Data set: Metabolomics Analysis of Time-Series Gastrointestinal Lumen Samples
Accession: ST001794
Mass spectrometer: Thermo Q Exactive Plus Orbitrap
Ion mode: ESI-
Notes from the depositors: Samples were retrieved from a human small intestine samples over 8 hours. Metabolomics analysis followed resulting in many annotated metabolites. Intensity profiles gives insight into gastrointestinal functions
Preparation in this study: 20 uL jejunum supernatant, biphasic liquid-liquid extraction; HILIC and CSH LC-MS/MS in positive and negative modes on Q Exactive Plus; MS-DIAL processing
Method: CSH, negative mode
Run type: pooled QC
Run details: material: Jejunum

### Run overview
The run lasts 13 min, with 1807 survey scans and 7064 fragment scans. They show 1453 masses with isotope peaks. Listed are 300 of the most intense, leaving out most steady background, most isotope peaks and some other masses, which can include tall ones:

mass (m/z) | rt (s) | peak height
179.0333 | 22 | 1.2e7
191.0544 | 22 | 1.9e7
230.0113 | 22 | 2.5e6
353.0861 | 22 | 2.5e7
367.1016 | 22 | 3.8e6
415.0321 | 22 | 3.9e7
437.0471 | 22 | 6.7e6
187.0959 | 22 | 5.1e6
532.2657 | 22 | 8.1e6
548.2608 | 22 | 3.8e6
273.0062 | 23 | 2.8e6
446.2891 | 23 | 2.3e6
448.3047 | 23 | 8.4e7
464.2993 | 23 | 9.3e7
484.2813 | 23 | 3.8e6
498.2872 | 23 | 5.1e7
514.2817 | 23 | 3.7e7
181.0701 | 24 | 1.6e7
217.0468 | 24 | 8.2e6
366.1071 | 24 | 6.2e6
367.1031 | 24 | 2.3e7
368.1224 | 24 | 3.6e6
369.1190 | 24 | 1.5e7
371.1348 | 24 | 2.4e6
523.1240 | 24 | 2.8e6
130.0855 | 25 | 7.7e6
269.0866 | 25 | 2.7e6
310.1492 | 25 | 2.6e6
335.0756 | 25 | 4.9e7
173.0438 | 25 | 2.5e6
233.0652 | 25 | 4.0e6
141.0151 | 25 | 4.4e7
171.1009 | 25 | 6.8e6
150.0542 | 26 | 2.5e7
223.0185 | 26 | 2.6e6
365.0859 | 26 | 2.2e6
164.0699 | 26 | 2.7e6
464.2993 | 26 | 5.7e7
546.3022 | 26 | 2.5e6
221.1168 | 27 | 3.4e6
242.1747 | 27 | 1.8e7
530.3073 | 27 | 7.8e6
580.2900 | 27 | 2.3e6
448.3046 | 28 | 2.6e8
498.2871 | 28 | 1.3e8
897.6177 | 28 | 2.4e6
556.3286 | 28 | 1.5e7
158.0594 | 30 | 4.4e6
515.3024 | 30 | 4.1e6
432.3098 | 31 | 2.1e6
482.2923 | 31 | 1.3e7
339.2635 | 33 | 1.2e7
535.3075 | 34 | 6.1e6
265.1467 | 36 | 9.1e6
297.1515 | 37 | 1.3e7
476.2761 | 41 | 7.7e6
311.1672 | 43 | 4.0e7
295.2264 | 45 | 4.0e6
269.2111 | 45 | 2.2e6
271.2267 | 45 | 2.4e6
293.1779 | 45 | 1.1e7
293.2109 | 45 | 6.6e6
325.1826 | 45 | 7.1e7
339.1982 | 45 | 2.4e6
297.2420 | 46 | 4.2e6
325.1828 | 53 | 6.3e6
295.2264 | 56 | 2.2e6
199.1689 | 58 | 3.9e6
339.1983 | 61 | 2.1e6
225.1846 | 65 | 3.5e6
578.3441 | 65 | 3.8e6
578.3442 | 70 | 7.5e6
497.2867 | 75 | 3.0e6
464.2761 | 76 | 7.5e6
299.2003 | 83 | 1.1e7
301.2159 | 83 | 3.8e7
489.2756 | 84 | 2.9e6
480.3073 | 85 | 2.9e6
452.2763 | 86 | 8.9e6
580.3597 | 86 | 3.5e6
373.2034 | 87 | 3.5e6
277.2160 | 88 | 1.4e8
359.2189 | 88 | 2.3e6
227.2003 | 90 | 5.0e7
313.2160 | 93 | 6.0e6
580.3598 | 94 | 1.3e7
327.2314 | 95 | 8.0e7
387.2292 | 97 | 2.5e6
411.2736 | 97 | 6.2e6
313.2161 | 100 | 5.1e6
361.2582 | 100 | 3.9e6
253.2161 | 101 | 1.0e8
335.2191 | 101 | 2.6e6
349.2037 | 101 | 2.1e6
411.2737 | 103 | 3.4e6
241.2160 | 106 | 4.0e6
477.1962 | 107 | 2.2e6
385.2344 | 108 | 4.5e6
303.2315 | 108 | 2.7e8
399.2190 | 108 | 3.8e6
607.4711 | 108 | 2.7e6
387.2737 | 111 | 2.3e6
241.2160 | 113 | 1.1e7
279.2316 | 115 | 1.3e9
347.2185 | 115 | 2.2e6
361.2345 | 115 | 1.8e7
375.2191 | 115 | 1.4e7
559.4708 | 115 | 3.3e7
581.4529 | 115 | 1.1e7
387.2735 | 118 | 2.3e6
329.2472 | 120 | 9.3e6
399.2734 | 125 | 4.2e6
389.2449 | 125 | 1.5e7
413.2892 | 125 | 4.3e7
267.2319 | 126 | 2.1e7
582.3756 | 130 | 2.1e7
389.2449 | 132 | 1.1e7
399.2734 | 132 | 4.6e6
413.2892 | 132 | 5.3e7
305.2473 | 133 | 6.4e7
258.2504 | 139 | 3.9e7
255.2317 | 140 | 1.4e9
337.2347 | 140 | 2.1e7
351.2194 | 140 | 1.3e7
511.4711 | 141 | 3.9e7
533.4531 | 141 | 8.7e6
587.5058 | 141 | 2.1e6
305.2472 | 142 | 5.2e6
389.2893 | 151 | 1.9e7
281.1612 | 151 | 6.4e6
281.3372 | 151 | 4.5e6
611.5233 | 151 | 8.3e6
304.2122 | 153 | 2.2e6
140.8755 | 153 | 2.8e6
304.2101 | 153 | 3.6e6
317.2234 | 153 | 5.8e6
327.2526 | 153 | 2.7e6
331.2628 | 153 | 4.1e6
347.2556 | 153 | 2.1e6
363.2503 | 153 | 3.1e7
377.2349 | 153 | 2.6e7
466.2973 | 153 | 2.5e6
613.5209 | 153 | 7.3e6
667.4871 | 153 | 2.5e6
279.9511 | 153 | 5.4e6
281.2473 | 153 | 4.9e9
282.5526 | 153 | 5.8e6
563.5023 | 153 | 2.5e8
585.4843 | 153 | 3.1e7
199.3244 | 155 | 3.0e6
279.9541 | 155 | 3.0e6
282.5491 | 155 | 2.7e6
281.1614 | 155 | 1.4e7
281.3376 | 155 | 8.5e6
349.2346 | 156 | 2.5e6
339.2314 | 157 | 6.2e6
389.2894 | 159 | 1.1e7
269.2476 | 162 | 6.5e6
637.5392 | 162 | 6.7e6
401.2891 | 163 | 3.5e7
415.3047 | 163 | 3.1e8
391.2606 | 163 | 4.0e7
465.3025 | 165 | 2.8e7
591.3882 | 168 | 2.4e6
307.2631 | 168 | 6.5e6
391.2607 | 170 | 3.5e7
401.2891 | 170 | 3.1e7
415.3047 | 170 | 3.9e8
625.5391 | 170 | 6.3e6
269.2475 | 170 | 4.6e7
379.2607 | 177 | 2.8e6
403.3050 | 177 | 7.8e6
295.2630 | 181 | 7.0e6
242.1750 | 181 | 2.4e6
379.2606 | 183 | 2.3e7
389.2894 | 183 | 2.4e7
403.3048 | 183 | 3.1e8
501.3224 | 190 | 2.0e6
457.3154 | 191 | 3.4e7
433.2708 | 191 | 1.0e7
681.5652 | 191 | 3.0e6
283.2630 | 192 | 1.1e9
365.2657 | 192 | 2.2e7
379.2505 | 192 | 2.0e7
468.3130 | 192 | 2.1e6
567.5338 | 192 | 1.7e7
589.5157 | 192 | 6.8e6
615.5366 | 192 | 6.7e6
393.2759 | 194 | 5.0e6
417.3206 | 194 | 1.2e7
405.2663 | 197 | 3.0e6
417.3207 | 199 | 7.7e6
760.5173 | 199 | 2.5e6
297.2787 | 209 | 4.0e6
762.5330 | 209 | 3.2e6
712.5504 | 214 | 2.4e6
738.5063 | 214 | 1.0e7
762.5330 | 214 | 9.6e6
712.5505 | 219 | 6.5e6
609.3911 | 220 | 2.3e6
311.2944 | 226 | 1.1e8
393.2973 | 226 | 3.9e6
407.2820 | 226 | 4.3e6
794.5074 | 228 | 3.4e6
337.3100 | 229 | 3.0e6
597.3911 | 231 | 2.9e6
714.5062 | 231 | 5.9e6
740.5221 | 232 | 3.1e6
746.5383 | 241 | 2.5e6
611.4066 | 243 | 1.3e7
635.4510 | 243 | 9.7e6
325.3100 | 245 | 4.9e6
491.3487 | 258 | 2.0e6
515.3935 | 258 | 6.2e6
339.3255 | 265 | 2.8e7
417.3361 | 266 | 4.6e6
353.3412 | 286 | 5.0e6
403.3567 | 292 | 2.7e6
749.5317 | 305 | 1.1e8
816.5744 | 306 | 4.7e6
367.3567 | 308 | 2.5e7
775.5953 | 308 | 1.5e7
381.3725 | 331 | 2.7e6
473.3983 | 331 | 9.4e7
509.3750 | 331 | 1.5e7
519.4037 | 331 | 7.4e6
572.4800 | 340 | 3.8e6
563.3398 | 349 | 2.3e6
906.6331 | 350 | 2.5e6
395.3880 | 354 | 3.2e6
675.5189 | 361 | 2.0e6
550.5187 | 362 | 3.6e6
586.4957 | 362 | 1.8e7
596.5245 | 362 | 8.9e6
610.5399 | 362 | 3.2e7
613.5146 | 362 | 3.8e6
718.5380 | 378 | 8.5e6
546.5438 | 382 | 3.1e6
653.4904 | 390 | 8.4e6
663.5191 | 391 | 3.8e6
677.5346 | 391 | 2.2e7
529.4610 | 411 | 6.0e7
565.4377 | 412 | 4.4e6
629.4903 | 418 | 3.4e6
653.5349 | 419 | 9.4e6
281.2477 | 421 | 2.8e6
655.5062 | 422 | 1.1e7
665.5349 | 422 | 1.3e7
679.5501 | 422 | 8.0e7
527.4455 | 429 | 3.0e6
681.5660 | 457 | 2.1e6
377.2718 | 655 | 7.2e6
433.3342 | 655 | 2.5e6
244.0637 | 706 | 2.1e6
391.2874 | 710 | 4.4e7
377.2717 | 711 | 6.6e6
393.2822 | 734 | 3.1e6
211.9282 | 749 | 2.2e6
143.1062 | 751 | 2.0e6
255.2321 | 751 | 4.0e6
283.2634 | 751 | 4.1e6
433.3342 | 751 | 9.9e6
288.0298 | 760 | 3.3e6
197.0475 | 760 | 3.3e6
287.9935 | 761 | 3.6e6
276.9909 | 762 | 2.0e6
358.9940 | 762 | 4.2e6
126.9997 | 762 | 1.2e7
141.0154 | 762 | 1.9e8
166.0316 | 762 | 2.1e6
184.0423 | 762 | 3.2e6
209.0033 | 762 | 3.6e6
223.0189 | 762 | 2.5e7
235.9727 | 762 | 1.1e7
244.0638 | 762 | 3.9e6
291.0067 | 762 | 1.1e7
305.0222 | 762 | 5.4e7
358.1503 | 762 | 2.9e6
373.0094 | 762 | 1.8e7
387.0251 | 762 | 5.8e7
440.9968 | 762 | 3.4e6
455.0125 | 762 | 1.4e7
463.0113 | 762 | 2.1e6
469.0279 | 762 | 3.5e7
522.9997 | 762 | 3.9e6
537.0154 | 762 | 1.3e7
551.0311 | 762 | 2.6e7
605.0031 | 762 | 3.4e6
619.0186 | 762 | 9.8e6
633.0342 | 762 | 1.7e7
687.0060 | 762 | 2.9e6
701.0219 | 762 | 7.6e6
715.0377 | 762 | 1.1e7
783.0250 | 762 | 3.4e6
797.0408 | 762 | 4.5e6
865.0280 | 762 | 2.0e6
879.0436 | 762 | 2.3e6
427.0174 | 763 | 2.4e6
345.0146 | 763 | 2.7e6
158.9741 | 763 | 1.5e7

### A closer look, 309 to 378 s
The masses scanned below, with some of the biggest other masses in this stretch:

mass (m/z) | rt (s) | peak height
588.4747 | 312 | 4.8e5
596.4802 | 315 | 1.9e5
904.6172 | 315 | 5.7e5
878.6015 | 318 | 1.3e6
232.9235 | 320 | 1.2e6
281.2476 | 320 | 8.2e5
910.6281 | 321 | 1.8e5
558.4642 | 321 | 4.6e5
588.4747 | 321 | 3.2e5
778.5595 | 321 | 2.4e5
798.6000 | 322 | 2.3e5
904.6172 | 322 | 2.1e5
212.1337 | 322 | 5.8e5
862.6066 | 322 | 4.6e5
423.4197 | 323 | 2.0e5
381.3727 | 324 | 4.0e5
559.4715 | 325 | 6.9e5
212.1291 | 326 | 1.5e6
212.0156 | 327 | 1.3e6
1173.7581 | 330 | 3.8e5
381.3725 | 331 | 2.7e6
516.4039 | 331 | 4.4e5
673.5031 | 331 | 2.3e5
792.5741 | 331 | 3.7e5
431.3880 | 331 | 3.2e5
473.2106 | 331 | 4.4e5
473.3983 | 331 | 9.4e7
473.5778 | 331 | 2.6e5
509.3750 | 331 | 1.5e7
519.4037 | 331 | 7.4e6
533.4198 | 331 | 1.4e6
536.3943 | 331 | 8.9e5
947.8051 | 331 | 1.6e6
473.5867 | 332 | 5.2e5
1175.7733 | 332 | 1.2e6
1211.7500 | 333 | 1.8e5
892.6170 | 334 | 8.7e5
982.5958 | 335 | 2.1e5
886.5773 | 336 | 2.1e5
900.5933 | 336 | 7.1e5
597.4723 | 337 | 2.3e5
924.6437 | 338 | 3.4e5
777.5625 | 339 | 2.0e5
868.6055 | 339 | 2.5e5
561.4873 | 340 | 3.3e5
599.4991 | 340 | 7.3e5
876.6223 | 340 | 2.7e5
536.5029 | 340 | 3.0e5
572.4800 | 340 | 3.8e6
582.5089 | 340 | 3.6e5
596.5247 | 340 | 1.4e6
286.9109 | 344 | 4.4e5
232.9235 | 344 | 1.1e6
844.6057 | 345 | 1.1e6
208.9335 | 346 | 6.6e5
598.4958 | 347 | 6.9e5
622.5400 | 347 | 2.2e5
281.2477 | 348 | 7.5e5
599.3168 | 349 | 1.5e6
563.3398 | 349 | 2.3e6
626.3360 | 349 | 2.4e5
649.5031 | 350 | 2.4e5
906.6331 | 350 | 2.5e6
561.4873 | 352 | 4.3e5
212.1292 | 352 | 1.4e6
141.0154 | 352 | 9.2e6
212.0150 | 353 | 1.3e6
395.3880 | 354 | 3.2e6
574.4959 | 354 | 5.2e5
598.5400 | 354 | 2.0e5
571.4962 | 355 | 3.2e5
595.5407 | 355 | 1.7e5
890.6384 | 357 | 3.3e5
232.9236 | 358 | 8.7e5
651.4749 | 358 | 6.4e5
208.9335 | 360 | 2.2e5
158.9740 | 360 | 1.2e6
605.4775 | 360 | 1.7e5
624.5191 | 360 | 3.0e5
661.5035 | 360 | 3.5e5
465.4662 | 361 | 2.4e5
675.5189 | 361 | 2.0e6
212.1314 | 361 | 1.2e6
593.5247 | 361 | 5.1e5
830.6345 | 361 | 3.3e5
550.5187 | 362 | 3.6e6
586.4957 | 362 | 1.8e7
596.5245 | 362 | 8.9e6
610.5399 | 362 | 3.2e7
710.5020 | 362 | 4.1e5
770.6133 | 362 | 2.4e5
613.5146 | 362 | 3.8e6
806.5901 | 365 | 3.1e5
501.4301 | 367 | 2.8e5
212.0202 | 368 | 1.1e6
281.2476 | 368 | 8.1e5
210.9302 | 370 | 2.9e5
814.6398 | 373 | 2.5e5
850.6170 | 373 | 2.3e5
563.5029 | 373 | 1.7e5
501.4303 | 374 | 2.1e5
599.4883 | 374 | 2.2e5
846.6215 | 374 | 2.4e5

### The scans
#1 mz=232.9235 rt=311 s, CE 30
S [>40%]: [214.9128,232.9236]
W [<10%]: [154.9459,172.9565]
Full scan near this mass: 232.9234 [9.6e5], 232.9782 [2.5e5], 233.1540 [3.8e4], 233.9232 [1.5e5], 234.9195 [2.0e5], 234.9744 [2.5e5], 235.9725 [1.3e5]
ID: Likely inorganic or metal-containing ion.

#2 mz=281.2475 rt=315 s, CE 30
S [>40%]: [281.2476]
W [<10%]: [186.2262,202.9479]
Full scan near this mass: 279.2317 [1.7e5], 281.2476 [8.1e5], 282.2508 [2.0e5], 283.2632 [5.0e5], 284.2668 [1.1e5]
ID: Ion formula probably C18H33O2-. This scan alone may not settle the call.

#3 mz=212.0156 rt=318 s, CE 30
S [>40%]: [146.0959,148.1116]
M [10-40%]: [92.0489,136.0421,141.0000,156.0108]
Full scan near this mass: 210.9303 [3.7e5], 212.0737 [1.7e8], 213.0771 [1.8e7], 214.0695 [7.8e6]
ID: No confident match or formula. The spectrum may be mixed.

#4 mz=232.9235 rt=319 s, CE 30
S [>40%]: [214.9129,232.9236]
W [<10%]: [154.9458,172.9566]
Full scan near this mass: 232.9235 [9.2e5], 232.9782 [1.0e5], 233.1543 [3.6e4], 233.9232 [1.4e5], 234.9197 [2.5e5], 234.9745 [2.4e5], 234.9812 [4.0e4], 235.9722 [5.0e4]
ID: Likely inorganic or metal-containing ion.

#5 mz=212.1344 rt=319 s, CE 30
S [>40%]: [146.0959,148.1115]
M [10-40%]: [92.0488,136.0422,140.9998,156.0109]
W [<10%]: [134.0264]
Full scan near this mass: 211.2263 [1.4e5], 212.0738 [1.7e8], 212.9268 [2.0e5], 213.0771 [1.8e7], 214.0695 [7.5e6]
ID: Not annotated. The spectrum may be mixed.

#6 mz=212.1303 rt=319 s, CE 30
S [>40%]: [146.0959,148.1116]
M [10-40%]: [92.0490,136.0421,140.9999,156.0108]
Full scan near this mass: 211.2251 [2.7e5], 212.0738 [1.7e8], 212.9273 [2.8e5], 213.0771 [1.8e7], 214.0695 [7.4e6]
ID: Unassigned. The spectrum may be mixed.

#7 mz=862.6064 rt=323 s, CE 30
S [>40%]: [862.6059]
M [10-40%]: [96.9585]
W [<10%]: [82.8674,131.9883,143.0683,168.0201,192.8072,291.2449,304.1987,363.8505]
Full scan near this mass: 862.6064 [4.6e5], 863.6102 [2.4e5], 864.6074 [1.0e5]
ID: Ion formula probably C46H88NO11S-.

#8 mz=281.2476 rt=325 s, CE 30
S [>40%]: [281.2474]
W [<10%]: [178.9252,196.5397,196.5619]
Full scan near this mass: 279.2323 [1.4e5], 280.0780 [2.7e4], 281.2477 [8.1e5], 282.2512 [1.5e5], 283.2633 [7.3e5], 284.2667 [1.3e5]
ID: Ion formula probably C18H33O2-. This scan alone may not settle the call.

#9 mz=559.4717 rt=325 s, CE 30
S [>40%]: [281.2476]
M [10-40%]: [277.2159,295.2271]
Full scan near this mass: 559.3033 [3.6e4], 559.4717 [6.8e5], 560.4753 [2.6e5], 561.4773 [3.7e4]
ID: Ion formula C36H63O4-; adduct and structure open. Likely class: Fatty Acyls.
Fragment ions:
- 277.2159 C18H29O2-
- 281.2476 C18H33O2-
- 295.2271 C18H31O3-

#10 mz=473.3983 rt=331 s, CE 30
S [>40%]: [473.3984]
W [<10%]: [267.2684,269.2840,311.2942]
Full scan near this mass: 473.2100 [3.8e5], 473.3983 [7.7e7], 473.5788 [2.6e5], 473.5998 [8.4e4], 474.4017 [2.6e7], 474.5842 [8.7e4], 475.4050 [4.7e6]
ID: Ion formula C31H53O3-; adduct and structure open. Likely class: Fatty Acyls. Possibly formed in the source.
Fragment ions:
- 267.2684 C18H35O-
- 269.2840 C18H37O-
- 311.2942 C20H39O2-
- 473.3984 precursor

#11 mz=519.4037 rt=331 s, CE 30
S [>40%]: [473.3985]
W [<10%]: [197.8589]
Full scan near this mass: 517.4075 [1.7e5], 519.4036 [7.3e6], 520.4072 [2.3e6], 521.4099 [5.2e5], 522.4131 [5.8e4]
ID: Comes out with scan 10, and together they fit one molecule, C31H54O3, as [M-H]- there and [M+HCOO]- here. That would make the ion C32H55O5-.
Fragment ions:
- 473.3985 C31H53O3-

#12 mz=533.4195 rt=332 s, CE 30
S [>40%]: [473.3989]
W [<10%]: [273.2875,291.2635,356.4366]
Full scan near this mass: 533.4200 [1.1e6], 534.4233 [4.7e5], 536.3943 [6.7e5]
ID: Elutes with scan 10, and the two masses fit one molecule, C31H54O3, as [M-H]- there and [M+CH3COO]- here. That would make the ion C33H57O5-.
Fragment ions:
- 473.3989 C31H53O3-

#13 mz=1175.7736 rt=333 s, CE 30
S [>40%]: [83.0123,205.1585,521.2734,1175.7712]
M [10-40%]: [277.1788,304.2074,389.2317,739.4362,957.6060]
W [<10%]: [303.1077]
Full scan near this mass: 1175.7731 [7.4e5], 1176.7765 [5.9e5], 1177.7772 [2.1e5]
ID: Level 3: C73H108O12 | [M-H]- | Antioxidant 1010 or isomer | CC(C)(C)c1cc(CCC(=O)OCC(COC(=O)CCc2cc(C(C)(C)C)c(O)c(C(C)(C)C)c2)(COC(=O)CCc2cc(C(C)(C)C)c(O)c(C(C)(C)C)c2)COC(=O)CCc2cc(C(C)(C)C)c(O)c(C(C)(C)C)c2)cc(C(C)(C)C)c1O. Belongs to Organic acids and derivatives > Carboxylic acids and derivatives.
Fragment ions:
- 205.1585 C14H21O-
- 277.1788 C17H25O3-
- 389.2317 C23H33O5-
- 957.6060 C58H85O11-
- 1175.7712 precursor

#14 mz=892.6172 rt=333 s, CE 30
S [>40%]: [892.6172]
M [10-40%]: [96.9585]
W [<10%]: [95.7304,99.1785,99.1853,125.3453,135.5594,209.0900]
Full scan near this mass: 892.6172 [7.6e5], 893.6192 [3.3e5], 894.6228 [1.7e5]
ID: Ion C47H90NO12S-, likely [M-H]- of C47H91NO12S; structure open. Likely class: Sphingolipids. This scan alone may not settle the call.
Fragment ions:
- 96.9585 HO4S-
- 892.6172 precursor

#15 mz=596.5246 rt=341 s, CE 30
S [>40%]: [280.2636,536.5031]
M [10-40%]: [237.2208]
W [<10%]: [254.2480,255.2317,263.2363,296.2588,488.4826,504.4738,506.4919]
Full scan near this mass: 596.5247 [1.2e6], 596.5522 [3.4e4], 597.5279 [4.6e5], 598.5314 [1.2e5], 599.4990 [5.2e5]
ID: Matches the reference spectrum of Cer 34:1;O2: C34H67NO3, ion [M+CH3COO]-. (ceramide).
Fragment ions:
- 237.2208 C16H29O-
- 254.2480 C16H32NO-
- 255.2317 C16H31O2-
- 263.2363 C18H31O-
- 280.2636 C18H34NO-
- 296.2588 C18H34NO2-
- 488.4826 C33H62NO-
- 504.4738 C33H62NO2-
- 506.4919 C33H64NO2-
- 536.5031 C34H66NO3-

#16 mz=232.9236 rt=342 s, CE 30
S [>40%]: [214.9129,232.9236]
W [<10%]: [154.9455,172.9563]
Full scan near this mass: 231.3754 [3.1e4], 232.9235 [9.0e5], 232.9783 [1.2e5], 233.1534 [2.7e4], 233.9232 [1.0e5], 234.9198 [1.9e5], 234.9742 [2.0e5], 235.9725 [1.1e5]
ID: Likely inorganic or metal-containing ion.

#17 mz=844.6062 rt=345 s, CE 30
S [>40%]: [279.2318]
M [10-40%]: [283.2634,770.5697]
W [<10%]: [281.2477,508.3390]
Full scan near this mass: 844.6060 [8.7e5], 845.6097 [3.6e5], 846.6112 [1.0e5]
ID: Level 3: PC 18:0_18:2 | C44H84NO8P | [M+CH3COO]-.
Fragment ions:
- 279.2318 C18H31O2-
- 281.2477 C18H33O2-
- 283.2634 C18H35O2-

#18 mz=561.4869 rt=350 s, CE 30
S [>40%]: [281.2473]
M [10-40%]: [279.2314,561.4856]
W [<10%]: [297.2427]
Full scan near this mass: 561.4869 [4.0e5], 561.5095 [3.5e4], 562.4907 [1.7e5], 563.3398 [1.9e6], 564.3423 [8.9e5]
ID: Ion formula C36H65O4-; adduct and structure open. Likely class: Fatty Acyls.
Fragment ions:
- 279.2314 C18H31O2-
- 281.2473 C18H33O2-
- 297.2427 C18H33O3-
- 561.4856 precursor

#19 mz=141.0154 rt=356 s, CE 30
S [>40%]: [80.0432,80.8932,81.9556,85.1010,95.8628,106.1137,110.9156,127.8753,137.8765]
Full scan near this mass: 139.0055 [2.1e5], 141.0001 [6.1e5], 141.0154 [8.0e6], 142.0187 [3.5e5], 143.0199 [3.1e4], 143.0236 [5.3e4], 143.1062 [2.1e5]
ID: Likely inorganic or metal-containing ion.

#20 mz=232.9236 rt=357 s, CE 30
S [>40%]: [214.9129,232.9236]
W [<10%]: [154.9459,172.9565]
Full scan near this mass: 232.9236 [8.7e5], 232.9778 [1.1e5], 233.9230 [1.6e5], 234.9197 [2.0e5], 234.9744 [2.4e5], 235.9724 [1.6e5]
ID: Likely inorganic or metal-containing ion.

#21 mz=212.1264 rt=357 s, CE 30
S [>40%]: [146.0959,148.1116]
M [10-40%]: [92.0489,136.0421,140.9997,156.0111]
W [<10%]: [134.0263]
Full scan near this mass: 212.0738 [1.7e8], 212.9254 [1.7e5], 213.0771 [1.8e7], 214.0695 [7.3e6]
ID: No confident match or formula. The spectrum may be mixed.

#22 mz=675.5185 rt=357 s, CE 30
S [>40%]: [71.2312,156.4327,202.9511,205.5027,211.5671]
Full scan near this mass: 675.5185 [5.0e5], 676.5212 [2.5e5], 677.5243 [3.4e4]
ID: Ion formula C41H71O7-; adduct and structure open. This scan alone may not settle the call. Some main peaks are unassigned, so the spectrum may be mixed.

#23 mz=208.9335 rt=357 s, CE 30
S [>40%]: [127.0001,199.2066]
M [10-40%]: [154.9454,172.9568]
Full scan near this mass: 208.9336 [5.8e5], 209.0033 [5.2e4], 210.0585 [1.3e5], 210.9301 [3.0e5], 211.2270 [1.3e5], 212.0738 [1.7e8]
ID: Likely inorganic or metal-containing ion. This scan alone may not settle the call.

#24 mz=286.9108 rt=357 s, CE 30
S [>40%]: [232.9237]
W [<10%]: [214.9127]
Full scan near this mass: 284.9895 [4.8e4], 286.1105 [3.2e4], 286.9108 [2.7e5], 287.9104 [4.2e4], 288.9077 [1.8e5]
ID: Likely inorganic or metal-containing ion. This scan alone may not settle the call.

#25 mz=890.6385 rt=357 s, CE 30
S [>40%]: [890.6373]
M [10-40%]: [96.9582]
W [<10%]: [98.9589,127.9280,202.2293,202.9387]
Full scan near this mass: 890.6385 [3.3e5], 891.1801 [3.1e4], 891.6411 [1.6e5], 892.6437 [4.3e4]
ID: Ion formula probably C48H92NO11S-.

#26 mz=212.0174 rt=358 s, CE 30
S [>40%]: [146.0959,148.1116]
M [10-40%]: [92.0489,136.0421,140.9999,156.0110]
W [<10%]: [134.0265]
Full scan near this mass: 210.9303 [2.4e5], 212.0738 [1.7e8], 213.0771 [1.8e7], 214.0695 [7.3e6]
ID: No confident match or formula. The spectrum may be mixed.

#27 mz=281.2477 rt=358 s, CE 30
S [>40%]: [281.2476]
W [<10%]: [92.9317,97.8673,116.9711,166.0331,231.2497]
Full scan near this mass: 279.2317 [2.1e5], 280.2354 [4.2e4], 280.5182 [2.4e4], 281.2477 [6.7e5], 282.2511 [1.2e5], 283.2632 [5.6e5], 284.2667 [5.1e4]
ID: Ion formula probably C18H33O2-.

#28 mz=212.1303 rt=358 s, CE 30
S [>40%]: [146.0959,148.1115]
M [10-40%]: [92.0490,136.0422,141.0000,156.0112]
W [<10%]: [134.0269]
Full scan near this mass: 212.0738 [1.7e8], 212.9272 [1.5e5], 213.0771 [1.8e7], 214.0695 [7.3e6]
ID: Unassigned. The spectrum may be mixed.

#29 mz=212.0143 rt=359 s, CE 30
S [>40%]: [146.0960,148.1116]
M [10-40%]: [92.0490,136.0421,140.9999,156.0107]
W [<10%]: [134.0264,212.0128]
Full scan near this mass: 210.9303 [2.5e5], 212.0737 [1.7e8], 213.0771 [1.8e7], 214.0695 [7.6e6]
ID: Unknown. The spectrum may be mixed.

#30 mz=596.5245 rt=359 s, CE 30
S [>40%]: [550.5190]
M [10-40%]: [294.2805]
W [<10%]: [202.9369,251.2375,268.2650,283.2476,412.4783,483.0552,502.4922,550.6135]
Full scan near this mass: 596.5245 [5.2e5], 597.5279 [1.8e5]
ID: Ion formula C36H70NO5-; adduct and structure open. Likely class: Sphingolipids. This scan alone may not settle the call.
Fragment ions:
- 251.2375 C17H31O-
- 550.5190 C35H68NO3-

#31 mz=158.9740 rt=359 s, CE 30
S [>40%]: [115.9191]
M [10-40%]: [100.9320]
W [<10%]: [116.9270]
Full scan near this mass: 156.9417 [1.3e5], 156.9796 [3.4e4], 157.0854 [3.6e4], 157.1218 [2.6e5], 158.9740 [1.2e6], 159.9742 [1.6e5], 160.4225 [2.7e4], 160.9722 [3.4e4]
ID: Likely inorganic or metal-containing ion.

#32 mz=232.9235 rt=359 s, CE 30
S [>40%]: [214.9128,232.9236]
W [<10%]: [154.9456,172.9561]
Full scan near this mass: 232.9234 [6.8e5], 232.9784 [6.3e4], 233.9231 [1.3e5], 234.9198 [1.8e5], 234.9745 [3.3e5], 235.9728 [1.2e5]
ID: Likely inorganic or metal-containing ion.

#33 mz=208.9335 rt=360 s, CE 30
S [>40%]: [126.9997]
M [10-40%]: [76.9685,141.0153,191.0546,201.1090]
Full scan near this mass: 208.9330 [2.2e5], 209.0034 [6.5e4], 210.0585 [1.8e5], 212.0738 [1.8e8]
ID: Likely inorganic or metal-containing ion. This scan alone may not settle the call.

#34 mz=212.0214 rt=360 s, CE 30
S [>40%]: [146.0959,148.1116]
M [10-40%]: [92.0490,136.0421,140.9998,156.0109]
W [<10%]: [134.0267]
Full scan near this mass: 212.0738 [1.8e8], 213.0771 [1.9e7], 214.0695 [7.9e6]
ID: No confident match or formula. The spectrum may be mixed.

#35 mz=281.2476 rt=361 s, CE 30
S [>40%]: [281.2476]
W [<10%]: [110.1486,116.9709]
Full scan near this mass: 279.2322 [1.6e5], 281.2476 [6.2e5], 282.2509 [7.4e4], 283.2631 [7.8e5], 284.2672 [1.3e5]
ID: Ion formula C18H33O2-; adduct and structure open. This scan alone may not settle the call.

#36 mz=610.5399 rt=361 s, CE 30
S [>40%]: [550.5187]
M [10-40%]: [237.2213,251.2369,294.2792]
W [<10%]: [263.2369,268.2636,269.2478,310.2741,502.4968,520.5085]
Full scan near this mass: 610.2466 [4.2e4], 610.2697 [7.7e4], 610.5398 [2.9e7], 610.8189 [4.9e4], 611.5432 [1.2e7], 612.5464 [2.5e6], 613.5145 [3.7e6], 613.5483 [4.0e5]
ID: Comes out with scan 30, and together they fit one molecule, C35H69NO3, as [M+HCOO]- there and [M+CH3COO]- here. Cer 35:1;O2, C35H69NO3, [M+CH3COO]- (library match). Belongs to ceramide.
Fragment ions:
- 237.2213 C16H29O-
- 251.2369 C17H31O-
- 263.2369 C18H31O-
- 269.2478 C17H33O2-
- 294.2792 C19H36NO-
- 550.5187 C35H68NO3-

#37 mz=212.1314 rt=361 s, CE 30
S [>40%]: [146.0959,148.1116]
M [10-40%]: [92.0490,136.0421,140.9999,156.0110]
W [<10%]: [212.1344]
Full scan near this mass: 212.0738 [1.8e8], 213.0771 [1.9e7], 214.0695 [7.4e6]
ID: Not annotated. The spectrum may be mixed.

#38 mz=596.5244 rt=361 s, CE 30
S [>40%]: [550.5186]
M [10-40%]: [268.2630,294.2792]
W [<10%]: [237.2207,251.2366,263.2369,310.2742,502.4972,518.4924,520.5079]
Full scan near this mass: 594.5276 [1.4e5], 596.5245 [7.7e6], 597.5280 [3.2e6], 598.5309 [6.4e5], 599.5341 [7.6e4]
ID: Elutes with scan 36, and the two masses fit one molecule, C35H69NO3, as [M+CH3COO]- there and [M+HCOO]- here. C35H69NO3, seen as [M+HCOO]-: Cer 35:1;O2. Compound class: ceramide.
Fragment ions:
- 237.2207 C16H29O-
- 251.2366 C17H31O-
- 263.2369 C18H31O-
- 268.2630 C17H34NO-
- 294.2792 C19H36NO-
- 310.2742 C19H36NO2-
- 502.4972 C34H64NO-
- 550.5186 C35H68NO3-

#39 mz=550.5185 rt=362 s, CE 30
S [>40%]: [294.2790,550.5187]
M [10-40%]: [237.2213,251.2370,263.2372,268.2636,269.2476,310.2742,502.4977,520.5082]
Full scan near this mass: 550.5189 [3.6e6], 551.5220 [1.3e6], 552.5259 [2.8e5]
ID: Appears at about the same time as scan 36, and the two masses fit one molecule, C35H69NO3, as [M+CH3COO]- there and [M-H]- here. Lipid Cer 35:1;O2 (C35H69NO3, [M-H]-), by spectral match. (ceramide).
Fragment ions:
- 237.2213 C16H29O-
- 251.2370 C17H31O-
- 263.2372 C18H31O-
- 268.2636 C17H34NO-
- 269.2476 C17H33O2-
- 294.2790 C19H36NO-
- 310.2742 C19H36NO2-
- 502.4977 C34H64NO-
- 520.5082 C34H66NO2-
- 550.5187 precursor

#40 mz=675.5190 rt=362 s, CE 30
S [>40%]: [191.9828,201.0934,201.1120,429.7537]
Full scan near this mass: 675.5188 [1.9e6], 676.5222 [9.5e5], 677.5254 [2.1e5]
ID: Ion formula C41H71O7-; adduct and structure open.

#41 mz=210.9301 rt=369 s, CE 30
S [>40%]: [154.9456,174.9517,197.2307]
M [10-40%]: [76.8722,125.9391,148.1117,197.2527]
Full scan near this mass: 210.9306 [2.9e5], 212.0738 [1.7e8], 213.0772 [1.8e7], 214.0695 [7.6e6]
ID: Likely inorganic or metal-containing ion. This scan alone may not settle the call.

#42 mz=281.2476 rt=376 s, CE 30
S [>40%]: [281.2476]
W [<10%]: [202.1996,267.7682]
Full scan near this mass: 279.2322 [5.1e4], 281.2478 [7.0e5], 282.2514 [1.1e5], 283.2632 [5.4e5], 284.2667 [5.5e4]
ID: Ion formula probably C18H33O2-. This scan alone may not settle the call.

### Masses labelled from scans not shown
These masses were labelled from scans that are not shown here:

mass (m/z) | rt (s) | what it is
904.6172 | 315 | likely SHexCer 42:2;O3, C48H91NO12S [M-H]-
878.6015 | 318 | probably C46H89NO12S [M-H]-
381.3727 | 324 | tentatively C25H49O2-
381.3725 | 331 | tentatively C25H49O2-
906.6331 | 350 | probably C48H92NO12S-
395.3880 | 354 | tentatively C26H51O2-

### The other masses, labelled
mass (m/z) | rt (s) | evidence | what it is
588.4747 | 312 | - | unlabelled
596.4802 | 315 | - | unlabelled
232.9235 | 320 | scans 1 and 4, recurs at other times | probably an inorganic or metal-containing ion (perhaps background, or a peak's tail)
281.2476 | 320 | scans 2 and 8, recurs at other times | tentatively C18H33O2- (perhaps background, or a peak's tail)
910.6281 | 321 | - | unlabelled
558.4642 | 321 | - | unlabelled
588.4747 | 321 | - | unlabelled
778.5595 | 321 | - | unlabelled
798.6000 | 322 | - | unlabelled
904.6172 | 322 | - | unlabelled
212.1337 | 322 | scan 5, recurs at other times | unlabelled (perhaps background, or a peak's tail)
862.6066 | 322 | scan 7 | tentatively C46H88NO11S-
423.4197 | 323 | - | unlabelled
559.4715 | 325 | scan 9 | C36H63O4-
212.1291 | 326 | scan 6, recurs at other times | unlabelled (perhaps background, or a peak's tail)
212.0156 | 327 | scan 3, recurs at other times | unlabelled (perhaps background, or a peak's tail)
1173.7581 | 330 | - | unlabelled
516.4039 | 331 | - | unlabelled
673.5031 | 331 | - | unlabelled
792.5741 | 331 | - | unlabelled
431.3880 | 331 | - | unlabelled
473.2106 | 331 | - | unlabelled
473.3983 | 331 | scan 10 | C31H53O3-, which with 519.4037, 533.4198, 509.3750, 536.3943 and 947.8051 fits [M-H]- of C31H54O3
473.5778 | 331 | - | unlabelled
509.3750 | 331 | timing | probably [M+Cl]- of the molecule that gives 473.3983 (C31H54O3)
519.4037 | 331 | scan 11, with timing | probably [M+HCOO]- of the molecule that gives 473.3983 (C31H54O3)
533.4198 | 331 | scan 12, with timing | probably [M+CH3COO]- of the molecule that gives 473.3983 (C31H54O3)
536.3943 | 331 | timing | probably [M+NO3]- of the molecule that gives 473.3983 (C31H54O3)
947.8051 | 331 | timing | probably [2M-H]- of the molecule that gives 473.3983 (C31H54O3)
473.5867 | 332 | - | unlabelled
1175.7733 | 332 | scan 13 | tentatively Antioxidant 1010 or an isomer, C73H108O12 [M-H]-, usually a lab contaminant
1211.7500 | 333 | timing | probably [M+Cl]- of the molecule that gives 1175.7733 (tentatively Antioxidant 1010 or an isomer), usually a lab contaminant
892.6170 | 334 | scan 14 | probably C47H91NO12S [M-H]-
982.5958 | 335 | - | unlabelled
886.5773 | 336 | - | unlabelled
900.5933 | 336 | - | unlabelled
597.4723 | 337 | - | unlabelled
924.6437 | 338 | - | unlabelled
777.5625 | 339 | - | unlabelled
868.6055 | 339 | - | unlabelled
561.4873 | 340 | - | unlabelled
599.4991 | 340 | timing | probably [M+NO3]- of the molecule that gives 596.5247 (putatively Cer 34:1;O2)
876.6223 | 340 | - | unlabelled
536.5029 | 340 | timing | probably [M-H]- of the molecule that gives 596.5247 (putatively Cer 34:1;O2)
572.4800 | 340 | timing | probably [M+Cl]- of the molecule that gives 596.5247 (putatively Cer 34:1;O2)
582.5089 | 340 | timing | probably [M+HCOO]- of the molecule that gives 596.5247 (putatively Cer 34:1;O2)
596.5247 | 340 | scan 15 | putatively Cer 34:1;O2, C34H67NO3 [M+CH3COO]-
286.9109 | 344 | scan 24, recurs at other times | probably an inorganic or metal-containing ion (perhaps background, or a peak's tail)
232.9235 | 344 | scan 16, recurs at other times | probably an inorganic or metal-containing ion (perhaps background, or a peak's tail)
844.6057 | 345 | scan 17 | PC 18:0_18:2, C44H84NO8P [M+CH3COO]-
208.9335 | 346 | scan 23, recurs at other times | probably an inorganic or metal-containing ion (perhaps background, or a peak's tail)
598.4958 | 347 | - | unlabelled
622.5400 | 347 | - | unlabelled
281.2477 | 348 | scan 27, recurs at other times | tentatively C18H33O2- (perhaps background, or a peak's tail)
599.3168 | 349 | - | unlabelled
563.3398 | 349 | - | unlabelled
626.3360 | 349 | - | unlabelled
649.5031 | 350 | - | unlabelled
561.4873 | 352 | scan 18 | C36H65O4-
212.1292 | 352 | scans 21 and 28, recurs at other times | unlabelled (perhaps background, or a peak's tail)
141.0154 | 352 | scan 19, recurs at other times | probably an inorganic or metal-containing ion (perhaps background, or a peak's tail)
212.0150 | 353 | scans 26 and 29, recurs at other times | unlabelled (perhaps background, or a peak's tail)
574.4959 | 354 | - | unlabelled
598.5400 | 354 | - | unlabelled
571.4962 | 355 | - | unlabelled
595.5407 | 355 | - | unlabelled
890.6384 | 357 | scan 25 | tentatively C48H92NO11S-
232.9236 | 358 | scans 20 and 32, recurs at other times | probably an inorganic or metal-containing ion (perhaps background, or a peak's tail)
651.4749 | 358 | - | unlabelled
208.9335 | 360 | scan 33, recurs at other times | probably an inorganic or metal-containing ion (perhaps background, or a peak's tail)
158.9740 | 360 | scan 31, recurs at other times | probably an inorganic or metal-containing ion (perhaps background, or a peak's tail)
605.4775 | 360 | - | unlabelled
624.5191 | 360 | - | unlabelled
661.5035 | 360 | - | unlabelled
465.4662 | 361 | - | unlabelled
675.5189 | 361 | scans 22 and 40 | probably C41H71O7- (the spectrum may be mixed)
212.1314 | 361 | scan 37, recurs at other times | unlabelled (perhaps background, or a peak's tail)
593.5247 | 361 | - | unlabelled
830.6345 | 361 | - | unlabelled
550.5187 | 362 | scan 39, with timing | probably [M-H]- of the molecule that gives 610.5399 (putatively Cer 35:1;O2)
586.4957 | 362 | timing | probably [M+Cl]- of the molecule that gives 610.5399 (putatively Cer 35:1;O2)
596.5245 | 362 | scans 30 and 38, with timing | probably [M+HCOO]- of the molecule that gives 610.5399 (putatively Cer 35:1;O2)
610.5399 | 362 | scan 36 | putatively Cer 35:1;O2, C35H69NO3 [M+CH3COO]-
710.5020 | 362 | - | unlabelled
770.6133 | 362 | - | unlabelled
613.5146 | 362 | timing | probably [M+NO3]- of the molecule that gives 610.5399 (putatively Cer 35:1;O2)
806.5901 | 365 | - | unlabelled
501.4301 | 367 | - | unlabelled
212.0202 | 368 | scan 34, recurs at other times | unlabelled (perhaps background, or a peak's tail)
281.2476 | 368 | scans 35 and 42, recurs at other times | probably C18H33O2- (perhaps background, or a peak's tail)
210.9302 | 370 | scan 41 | probably an inorganic or metal-containing ion
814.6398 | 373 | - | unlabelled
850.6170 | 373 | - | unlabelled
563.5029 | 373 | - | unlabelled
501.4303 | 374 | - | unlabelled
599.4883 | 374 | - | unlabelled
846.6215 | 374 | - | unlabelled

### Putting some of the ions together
- At 331 s, 6 masses probably come from one molecule, C31H54O3: 473.3983 [M-H]-, 519.4037 [M+HCOO]-, 533.4198 [M+CH3COO]-, 509.3750 [M+Cl]-, 536.3943 [M+NO3]- and 947.8051 [2M-H]-.
- At 332 s, 2 masses probably come from one molecule, tentatively Antioxidant 1010 or an isomer (C73H108O12), usually a lab contaminant: 1175.7733 [M-H]- and 1211.7500 [M+Cl]-.
- At 340 s, 5 masses probably come from one molecule, putatively Cer 34:1;O2 (C34H67NO3): 596.5247 [M+CH3COO]-, 536.5029 [M-H]-, 582.5089 [M+HCOO]-, 572.4800 [M+Cl]- and 599.4991 [M+NO3]-.
- At 362 s, 5 masses probably come from one molecule, putatively Cer 35:1;O2 (C35H69NO3): 610.5399 [M+CH3COO]-, 550.5187 [M-H]-, 596.5245 [M+HCOO]-, 586.4957 [M+Cl]- and 613.5146 [M+NO3]-.